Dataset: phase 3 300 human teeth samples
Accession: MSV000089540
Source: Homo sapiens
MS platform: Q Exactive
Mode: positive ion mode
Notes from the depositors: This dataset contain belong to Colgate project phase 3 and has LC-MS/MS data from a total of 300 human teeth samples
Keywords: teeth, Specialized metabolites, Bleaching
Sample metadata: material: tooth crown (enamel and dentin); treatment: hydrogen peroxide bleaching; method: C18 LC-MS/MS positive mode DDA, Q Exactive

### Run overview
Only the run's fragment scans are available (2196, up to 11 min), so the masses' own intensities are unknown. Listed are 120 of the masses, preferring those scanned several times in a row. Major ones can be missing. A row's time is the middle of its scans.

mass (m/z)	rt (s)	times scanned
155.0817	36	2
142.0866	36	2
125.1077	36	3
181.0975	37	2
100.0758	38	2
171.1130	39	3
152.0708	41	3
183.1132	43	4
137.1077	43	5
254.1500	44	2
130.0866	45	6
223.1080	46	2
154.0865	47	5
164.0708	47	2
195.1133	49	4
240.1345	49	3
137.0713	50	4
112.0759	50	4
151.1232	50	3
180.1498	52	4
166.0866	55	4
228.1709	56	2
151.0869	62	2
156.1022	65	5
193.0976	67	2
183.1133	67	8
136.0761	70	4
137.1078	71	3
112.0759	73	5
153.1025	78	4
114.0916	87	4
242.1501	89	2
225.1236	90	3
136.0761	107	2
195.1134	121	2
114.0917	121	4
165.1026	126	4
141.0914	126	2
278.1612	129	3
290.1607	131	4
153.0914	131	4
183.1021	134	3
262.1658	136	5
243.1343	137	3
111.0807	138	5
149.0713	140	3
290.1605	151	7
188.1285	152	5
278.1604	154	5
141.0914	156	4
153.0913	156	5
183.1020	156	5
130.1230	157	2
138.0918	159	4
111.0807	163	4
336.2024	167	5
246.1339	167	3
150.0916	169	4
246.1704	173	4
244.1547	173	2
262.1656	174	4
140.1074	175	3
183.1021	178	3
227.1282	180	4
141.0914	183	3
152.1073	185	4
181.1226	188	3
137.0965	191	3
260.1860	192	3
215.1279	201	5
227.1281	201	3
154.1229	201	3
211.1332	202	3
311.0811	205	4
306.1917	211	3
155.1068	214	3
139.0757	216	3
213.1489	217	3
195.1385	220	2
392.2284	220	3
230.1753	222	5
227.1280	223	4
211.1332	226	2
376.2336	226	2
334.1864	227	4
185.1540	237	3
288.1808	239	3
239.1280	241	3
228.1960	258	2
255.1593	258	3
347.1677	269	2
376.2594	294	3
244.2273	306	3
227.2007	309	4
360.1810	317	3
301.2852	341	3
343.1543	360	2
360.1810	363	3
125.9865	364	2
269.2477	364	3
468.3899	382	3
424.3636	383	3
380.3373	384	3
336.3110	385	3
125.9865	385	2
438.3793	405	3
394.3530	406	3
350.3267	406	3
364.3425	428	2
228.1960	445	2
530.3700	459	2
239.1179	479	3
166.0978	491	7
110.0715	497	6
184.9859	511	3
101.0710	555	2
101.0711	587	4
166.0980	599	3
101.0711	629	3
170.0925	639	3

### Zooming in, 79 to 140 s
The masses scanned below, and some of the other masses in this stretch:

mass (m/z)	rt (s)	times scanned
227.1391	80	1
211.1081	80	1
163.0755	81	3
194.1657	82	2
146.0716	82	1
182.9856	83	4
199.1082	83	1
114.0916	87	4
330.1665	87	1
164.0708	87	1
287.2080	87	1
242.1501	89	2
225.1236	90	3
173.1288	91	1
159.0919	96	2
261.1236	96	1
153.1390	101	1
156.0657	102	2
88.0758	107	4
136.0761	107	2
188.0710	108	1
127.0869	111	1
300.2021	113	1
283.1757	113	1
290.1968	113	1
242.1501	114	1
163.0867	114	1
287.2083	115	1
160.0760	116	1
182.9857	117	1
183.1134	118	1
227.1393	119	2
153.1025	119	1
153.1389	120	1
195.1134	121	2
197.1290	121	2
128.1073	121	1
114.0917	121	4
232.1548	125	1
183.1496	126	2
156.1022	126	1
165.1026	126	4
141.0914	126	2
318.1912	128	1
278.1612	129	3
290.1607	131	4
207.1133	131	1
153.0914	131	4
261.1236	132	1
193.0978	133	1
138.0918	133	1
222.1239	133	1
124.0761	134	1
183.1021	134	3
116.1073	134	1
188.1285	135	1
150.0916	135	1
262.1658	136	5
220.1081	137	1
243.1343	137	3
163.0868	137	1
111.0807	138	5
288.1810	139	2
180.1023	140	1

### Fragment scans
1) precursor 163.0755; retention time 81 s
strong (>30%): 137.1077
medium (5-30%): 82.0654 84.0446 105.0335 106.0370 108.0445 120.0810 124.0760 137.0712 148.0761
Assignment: Tentative composition C10H11O2+. This scan alone may not settle the call. Some main peaks are unassigned, so the spectrum may be mixed.

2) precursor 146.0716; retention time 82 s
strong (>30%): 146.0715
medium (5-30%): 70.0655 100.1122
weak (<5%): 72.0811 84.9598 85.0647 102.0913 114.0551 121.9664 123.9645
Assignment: Low-mass fragments fit 85.0647 C5H9O+, 72.0811 C4H10N+, 70.0655 C4H8N+. Commonly read as 70.0655 (proline immonium), though other structures fit.

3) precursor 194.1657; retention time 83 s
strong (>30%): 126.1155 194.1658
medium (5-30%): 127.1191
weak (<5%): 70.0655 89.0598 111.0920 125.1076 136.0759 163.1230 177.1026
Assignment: Tentative composition C11H20N3+. The call may need more than this one scan.
Fragment ions:
  m/z 70.0655 C4H8N+ (C7H12N2 lost)
  m/z 111.0920 C6H11N2+ (C5H9N lost)
  m/z 194.1658 precursor

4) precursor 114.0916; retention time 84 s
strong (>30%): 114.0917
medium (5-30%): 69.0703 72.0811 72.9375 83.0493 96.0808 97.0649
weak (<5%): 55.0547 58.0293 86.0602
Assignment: The ion is C6H12NO+.
Fragment ions:
  m/z 55.0547 C4H7+ (C2H5NO lost)
  m/z 58.0293 C2H4NO+ (C4H8 lost)
  m/z 69.0703 C5H9+ (CH3NO lost)
  m/z 72.0811 C4H10N+ (C2H2O lost)
  m/z 83.0493 C5H7O+ (CH5N lost)
  m/z 86.0602 C4H8NO+ (C2H4 lost)
  m/z 96.0808 C6H10N+ (H2O lost)
  m/z 97.0649 C6H9O+ (NH3 lost)
  m/z 114.0917 precursor

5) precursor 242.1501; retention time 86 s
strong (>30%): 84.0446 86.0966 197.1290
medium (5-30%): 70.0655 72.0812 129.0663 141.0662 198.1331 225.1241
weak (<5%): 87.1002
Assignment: [M+H]+ of C11H19N3O3; a weak lead is CC(C)CC1NC(=O)C(CCC(N)=O)NC1=O or something close to it. Class: Carboxylic acids and derivatives.
Fragment ions:
  m/z 70.0655 C4H8N+ (C7H12N2O3 lost)
  m/z 72.0812 C4H10N+ (C7H10N2O3 lost)
  m/z 84.0446 C4H6NO+ (C7H14N2O2 lost)
  m/z 86.0966 C5H12N+ (C6H8N2O3 lost)
  m/z 129.0663 C5H9N2O2+ (C6H11NO lost)
  m/z 141.0662 C6H9N2O2+ (C5H11NO lost)
  m/z 197.1290 C10H17N2O2+ (CH3NO lost)
  m/z 225.1241 C11H17N2O3+ (NH3 lost)

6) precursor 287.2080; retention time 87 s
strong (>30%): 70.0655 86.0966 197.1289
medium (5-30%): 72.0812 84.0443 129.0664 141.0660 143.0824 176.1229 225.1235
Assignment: Tentative formulas, best first: C13H27N4O3+ 0.77. The first would be C13H26N4O3 as [M+H]+. If C13H27N4O3+: peaks explained: 197.1289 C10H17N2O2+, 143.0824 C6H11N2O2+, 141.0660 C6H9N2O2+, 129.0664 C5H9N2O2+, 86.0966 C5H12N+, 84.0443 C4H6NO+, 72.0812 C4H10N+, 70.0655 C4H8N+.

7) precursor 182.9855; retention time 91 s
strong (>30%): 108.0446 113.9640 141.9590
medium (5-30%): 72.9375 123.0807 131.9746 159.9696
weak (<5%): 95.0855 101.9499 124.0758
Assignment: Reads as iron adduct ion (FeC5H7N2O2+).

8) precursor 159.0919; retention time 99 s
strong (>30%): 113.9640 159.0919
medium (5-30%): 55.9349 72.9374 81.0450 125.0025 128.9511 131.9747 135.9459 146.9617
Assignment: Ion C10H11N2+, likely [M+H]+ of C10H10N2; structure open.

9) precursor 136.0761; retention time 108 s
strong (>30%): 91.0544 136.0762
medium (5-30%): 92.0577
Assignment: Tentative composition C8H10NO+.
Fragment ions:
  m/z 91.0544 C7H7+ (CH3NO lost)
  m/z 136.0762 precursor

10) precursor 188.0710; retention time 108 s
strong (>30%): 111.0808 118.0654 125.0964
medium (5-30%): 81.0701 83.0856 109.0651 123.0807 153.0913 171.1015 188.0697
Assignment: The ion is C11H10NO2+.

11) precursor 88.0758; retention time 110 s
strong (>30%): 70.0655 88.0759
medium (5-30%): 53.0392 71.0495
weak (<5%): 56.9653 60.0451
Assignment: Ion C4H10NO+, likely [M+H]+ of C4H9NO; structure open. This scan alone may not settle the call.
Structure candidates for C4H9NO [M+H]+, most likely first:
  3-iminobutan-2-ol, CC(=N)C(C)O 0.12
  4-iminobutan-2-ol, CC(O)CC=N 0.07
  4-iminobutan-1-ol, N=CCCCO 0.05
  something else 0.76
Fragment ions:
  m/z 53.0392 C4H5+ (H2O + NH3 lost)
  m/z 70.0655 C4H8N+ (H2O lost)
  m/z 71.0495 C4H7O+ (NH3 lost)
  m/z 88.0759 precursor

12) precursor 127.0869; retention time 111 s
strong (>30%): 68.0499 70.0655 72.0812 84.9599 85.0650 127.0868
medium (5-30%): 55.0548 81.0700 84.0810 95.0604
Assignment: The ion is C6H11N2O+.
Fragment ions:
  m/z 55.0548 C4H7+ (C2H4N2O lost)
  m/z 68.0499 C4H6N+ (C2H5NO lost)
  m/z 70.0655 C4H8N+ (C2H3NO lost)
  m/z 72.0812 C4H10N+ (C2HNO lost)
  m/z 84.0810 C5H10N+ (HNCO lost)
  m/z 85.0650 C5H9O+ (CH2N2 lost)
  m/z 95.0604 C5H7N2+ (CH4O lost)
  m/z 127.0868 precursor

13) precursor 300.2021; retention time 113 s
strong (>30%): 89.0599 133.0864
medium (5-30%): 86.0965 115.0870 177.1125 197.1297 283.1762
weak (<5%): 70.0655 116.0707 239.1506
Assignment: [M+NH4]+ of C12H26O7: Hexaethylene glycol, OCCOCCOCCOCCOCCOCCO. Class: Organooxygen compounds.
Structure candidates for C12H26O7 [M+NH4]+, most likely first:
  Hexaethylene glycol, OCCOCCOCCOCCOCCOCCO 0.91
  something else 0.09
Fragment ions:
  m/z 89.0599 C4H9O2+ (piece *CCOCCO)
  m/z 133.0864 C6H13O3+ (piece *CCOCCOCCO)
  m/z 283.1762 C12H27O7+ (NH3 lost)

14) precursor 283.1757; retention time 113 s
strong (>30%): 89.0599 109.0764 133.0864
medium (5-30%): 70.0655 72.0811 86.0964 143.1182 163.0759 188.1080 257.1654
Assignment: Elutes with scan 13, and the two masses fit one molecule, C12H26O7, as [M+NH4]+ there and [M+H]+ here. Going by this scan only: Low-mass fragments fit 143.1182 C7H15N2O+, 133.0864 C6H13O3+, 109.0764 C6H9N2+, 89.0599 C4H9O2+, 86.0964 C5H12N+, 72.0811 C4H10N+, 70.0655 C4H8N+. Commonly read as 133.0864 (polyethylene glycol unit), 89.0599 (polyethylene glycol unit), 70.0655 (proline immonium), though other structures fit.

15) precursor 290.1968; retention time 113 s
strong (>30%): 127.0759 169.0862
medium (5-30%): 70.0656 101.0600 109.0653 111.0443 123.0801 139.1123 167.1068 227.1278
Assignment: Tentative composition C14H28NO5+.
Fragment ions:
  m/z 101.0600 C5H9O2+ (C9H19NO3 lost)
  m/z 109.0653 C7H9O+
  m/z 111.0443 C6H7O2+
  m/z 123.0801 C8H11O+
  m/z 127.0759 C7H11O2+ (C7H17NO3 lost)
  m/z 139.1123 C9H15O+ (C5H13NO4 lost)
  m/z 227.1278 C12H19O4+

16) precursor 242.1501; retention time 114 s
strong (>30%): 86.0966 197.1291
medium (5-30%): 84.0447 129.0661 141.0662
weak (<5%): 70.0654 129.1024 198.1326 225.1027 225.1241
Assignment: [M+H]+ of C11H19N3O3; a weak lead is CC(C)CC1NC(=O)C(CCC(N)=O)NC1=O or something close to it. Class: Carboxylic acids and derivatives.
Fragment ions:
  m/z 84.0447 C4H6NO+ (C7H14N2O2 lost)
  m/z 86.0966 C5H12N+ (C6H8N2O3 lost)
  m/z 129.0661 C5H9N2O2+ (C6H11NO lost)
  m/z 141.0662 C6H9N2O2+ (C5H11NO lost)
  m/z 197.1291 C10H17N2O2+ (CH3NO lost)

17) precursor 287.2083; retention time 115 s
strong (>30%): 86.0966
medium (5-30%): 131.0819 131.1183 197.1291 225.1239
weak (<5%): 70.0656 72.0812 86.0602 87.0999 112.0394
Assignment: Low-mass fragments fit 131.1183 C6H15N2O+, 131.0819 C5H11N2O2+, 86.0966 C5H12N+. Commonly read as 86.0966 (leucine or isoleucine immonium), though other structures fit. Tentative formulas, best first: C13H27N4O3+ 0.27.

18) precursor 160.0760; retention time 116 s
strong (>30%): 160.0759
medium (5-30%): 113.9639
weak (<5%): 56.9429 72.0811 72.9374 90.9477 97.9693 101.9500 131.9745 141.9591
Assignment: Tentative composition C10H10NO+. This scan alone may not settle the call.

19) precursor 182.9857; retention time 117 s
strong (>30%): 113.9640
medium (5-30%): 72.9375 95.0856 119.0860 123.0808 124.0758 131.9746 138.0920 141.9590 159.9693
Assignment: Reads as iron adduct ion (FeC5H7N2O2+).

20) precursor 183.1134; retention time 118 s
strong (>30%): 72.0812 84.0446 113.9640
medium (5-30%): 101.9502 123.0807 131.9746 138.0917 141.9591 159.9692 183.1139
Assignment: Tentative composition C9H15N2O2+. This scan alone may not settle the call.

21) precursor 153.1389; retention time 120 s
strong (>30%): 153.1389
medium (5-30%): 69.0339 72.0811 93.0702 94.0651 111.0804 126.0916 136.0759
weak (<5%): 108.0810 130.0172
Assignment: The ion is C9H17N2+.

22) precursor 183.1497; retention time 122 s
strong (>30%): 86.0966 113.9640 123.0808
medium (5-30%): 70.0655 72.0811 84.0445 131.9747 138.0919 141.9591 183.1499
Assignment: Tentative composition C10H19N2O+.
Fragment ions:
  m/z 70.0655 C4H8N+ (C6H11NO lost)
  m/z 72.0811 C4H10N+ (C6H9NO lost)
  m/z 84.0445 C4H6NO+ (C6H13N lost)
  m/z 86.0966 C5H12N+ (C5H7NO lost)
  m/z 123.0808 C8H11O+ (C2H8N2 lost)
  m/z 138.0919 C8H12NO+ (C2H7N lost)
  m/z 183.1499 precursor

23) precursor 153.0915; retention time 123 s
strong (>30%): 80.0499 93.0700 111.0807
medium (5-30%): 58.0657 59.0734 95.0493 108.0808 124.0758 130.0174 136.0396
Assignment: The ion is C9H13O2+.

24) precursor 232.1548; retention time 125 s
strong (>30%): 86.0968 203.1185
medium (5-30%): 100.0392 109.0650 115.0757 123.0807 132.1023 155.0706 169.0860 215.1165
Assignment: The ion is C11H22NO4+.

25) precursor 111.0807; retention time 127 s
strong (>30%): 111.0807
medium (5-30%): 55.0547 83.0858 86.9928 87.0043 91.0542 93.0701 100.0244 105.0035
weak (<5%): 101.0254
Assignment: The ion is C7H11O+.

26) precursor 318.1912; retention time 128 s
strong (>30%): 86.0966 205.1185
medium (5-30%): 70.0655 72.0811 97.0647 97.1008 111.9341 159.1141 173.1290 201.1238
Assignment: Tentative composition C15H28NO6+. This ion alone may not settle the call.
Fragment ions:
  m/z 70.0655 C4H8N+
  m/z 72.0811 C4H10N+
  m/z 86.0966 C5H12N+
  m/z 97.0647 C6H9O+
  m/z 97.1008 C7H13+

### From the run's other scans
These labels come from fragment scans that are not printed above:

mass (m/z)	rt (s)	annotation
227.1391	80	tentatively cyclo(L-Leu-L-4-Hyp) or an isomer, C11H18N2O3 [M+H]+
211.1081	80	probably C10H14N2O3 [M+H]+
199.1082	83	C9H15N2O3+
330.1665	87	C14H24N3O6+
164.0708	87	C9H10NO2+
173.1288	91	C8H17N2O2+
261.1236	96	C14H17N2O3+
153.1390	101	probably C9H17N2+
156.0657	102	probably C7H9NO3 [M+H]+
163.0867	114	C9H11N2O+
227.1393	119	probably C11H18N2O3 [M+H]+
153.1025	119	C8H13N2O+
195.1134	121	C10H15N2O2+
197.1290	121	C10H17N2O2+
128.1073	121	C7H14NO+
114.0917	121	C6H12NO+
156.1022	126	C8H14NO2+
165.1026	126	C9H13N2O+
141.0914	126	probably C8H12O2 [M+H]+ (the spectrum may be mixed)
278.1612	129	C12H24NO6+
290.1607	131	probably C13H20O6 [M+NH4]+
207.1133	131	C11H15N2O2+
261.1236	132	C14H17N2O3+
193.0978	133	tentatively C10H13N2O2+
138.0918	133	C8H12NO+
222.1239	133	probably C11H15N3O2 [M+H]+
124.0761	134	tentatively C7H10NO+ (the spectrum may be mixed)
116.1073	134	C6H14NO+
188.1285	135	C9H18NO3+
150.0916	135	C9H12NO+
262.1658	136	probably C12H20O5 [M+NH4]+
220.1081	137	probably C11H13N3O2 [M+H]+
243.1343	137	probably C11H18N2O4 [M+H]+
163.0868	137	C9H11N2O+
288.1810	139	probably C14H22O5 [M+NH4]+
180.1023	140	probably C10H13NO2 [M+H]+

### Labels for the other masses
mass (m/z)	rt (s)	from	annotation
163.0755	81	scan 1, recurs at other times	tentatively C10H11O2+ (the spectrum may be mixed) (perhaps background, or a peak's tail)
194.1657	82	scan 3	tentatively C11H20N3+
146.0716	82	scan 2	no label
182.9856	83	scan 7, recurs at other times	probably an iron adduct ion (perhaps background, or a peak's tail)
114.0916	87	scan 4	C6H12NO+
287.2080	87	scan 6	no label
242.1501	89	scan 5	tentatively CC(C)CC1NC(=O)C(CCC(N)=O)NC1=O or an isomer, C11H19N3O3 [M+H]+
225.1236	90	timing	probably [M+H-NH3]+ of the molecule that gives 242.1501 (tentatively CC(C)CC1NC(=O)C(CCC(N)=O)NC1=O or an isomer)
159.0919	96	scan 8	probably C10H10N2 [M+H]+
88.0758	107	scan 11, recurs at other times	probably C4H9NO [M+H]+ (perhaps background, or a peak's tail)
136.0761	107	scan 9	tentatively C8H10NO+
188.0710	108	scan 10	probably C11H10NO2+
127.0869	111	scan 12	C6H11N2O+
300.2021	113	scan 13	Hexaethylene glycol, C12H26O7 [M+NH4]+, usually a lab contaminant
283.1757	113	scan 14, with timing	probably [M+H]+ of the molecule that gives 300.2021 (Hexaethylene glycol), usually a lab contaminant
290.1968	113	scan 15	tentatively C14H28NO5+
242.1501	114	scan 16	tentatively CC(C)CC1NC(=O)C(CCC(N)=O)NC1=O or an isomer, C11H19N3O3 [M+H]+
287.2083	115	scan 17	no label
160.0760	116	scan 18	tentatively C10H10NO+
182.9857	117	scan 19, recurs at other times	probably an iron adduct ion (perhaps background, or a peak's tail)
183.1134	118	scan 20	tentatively C9H15N2O2+
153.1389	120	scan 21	probably C9H17N2+
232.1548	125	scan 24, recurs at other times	probably C11H22NO4+ (perhaps background, or a peak's tail)
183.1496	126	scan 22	tentatively C10H19N2O+
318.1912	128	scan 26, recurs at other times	tentatively C15H28NO6+ (perhaps background, or a peak's tail)
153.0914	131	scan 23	probably C9H13O2+
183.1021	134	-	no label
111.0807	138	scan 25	probably C7H11O+

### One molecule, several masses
- At 89 s, 2 masses probably come from one molecule, tentatively CC(C)CC1NC(=O)C(CCC(N)=O)NC1=O or an isomer (C11H19N3O3): 242.1501 [M+H]+ and 225.1236 [M+H-NH3]+.
- At 113 s, 2 masses probably come from one molecule, Hexaethylene glycol (C12H26O7), usually a lab contaminant: 300.2021 [M+NH4]+ and 283.1757 [M+H]+.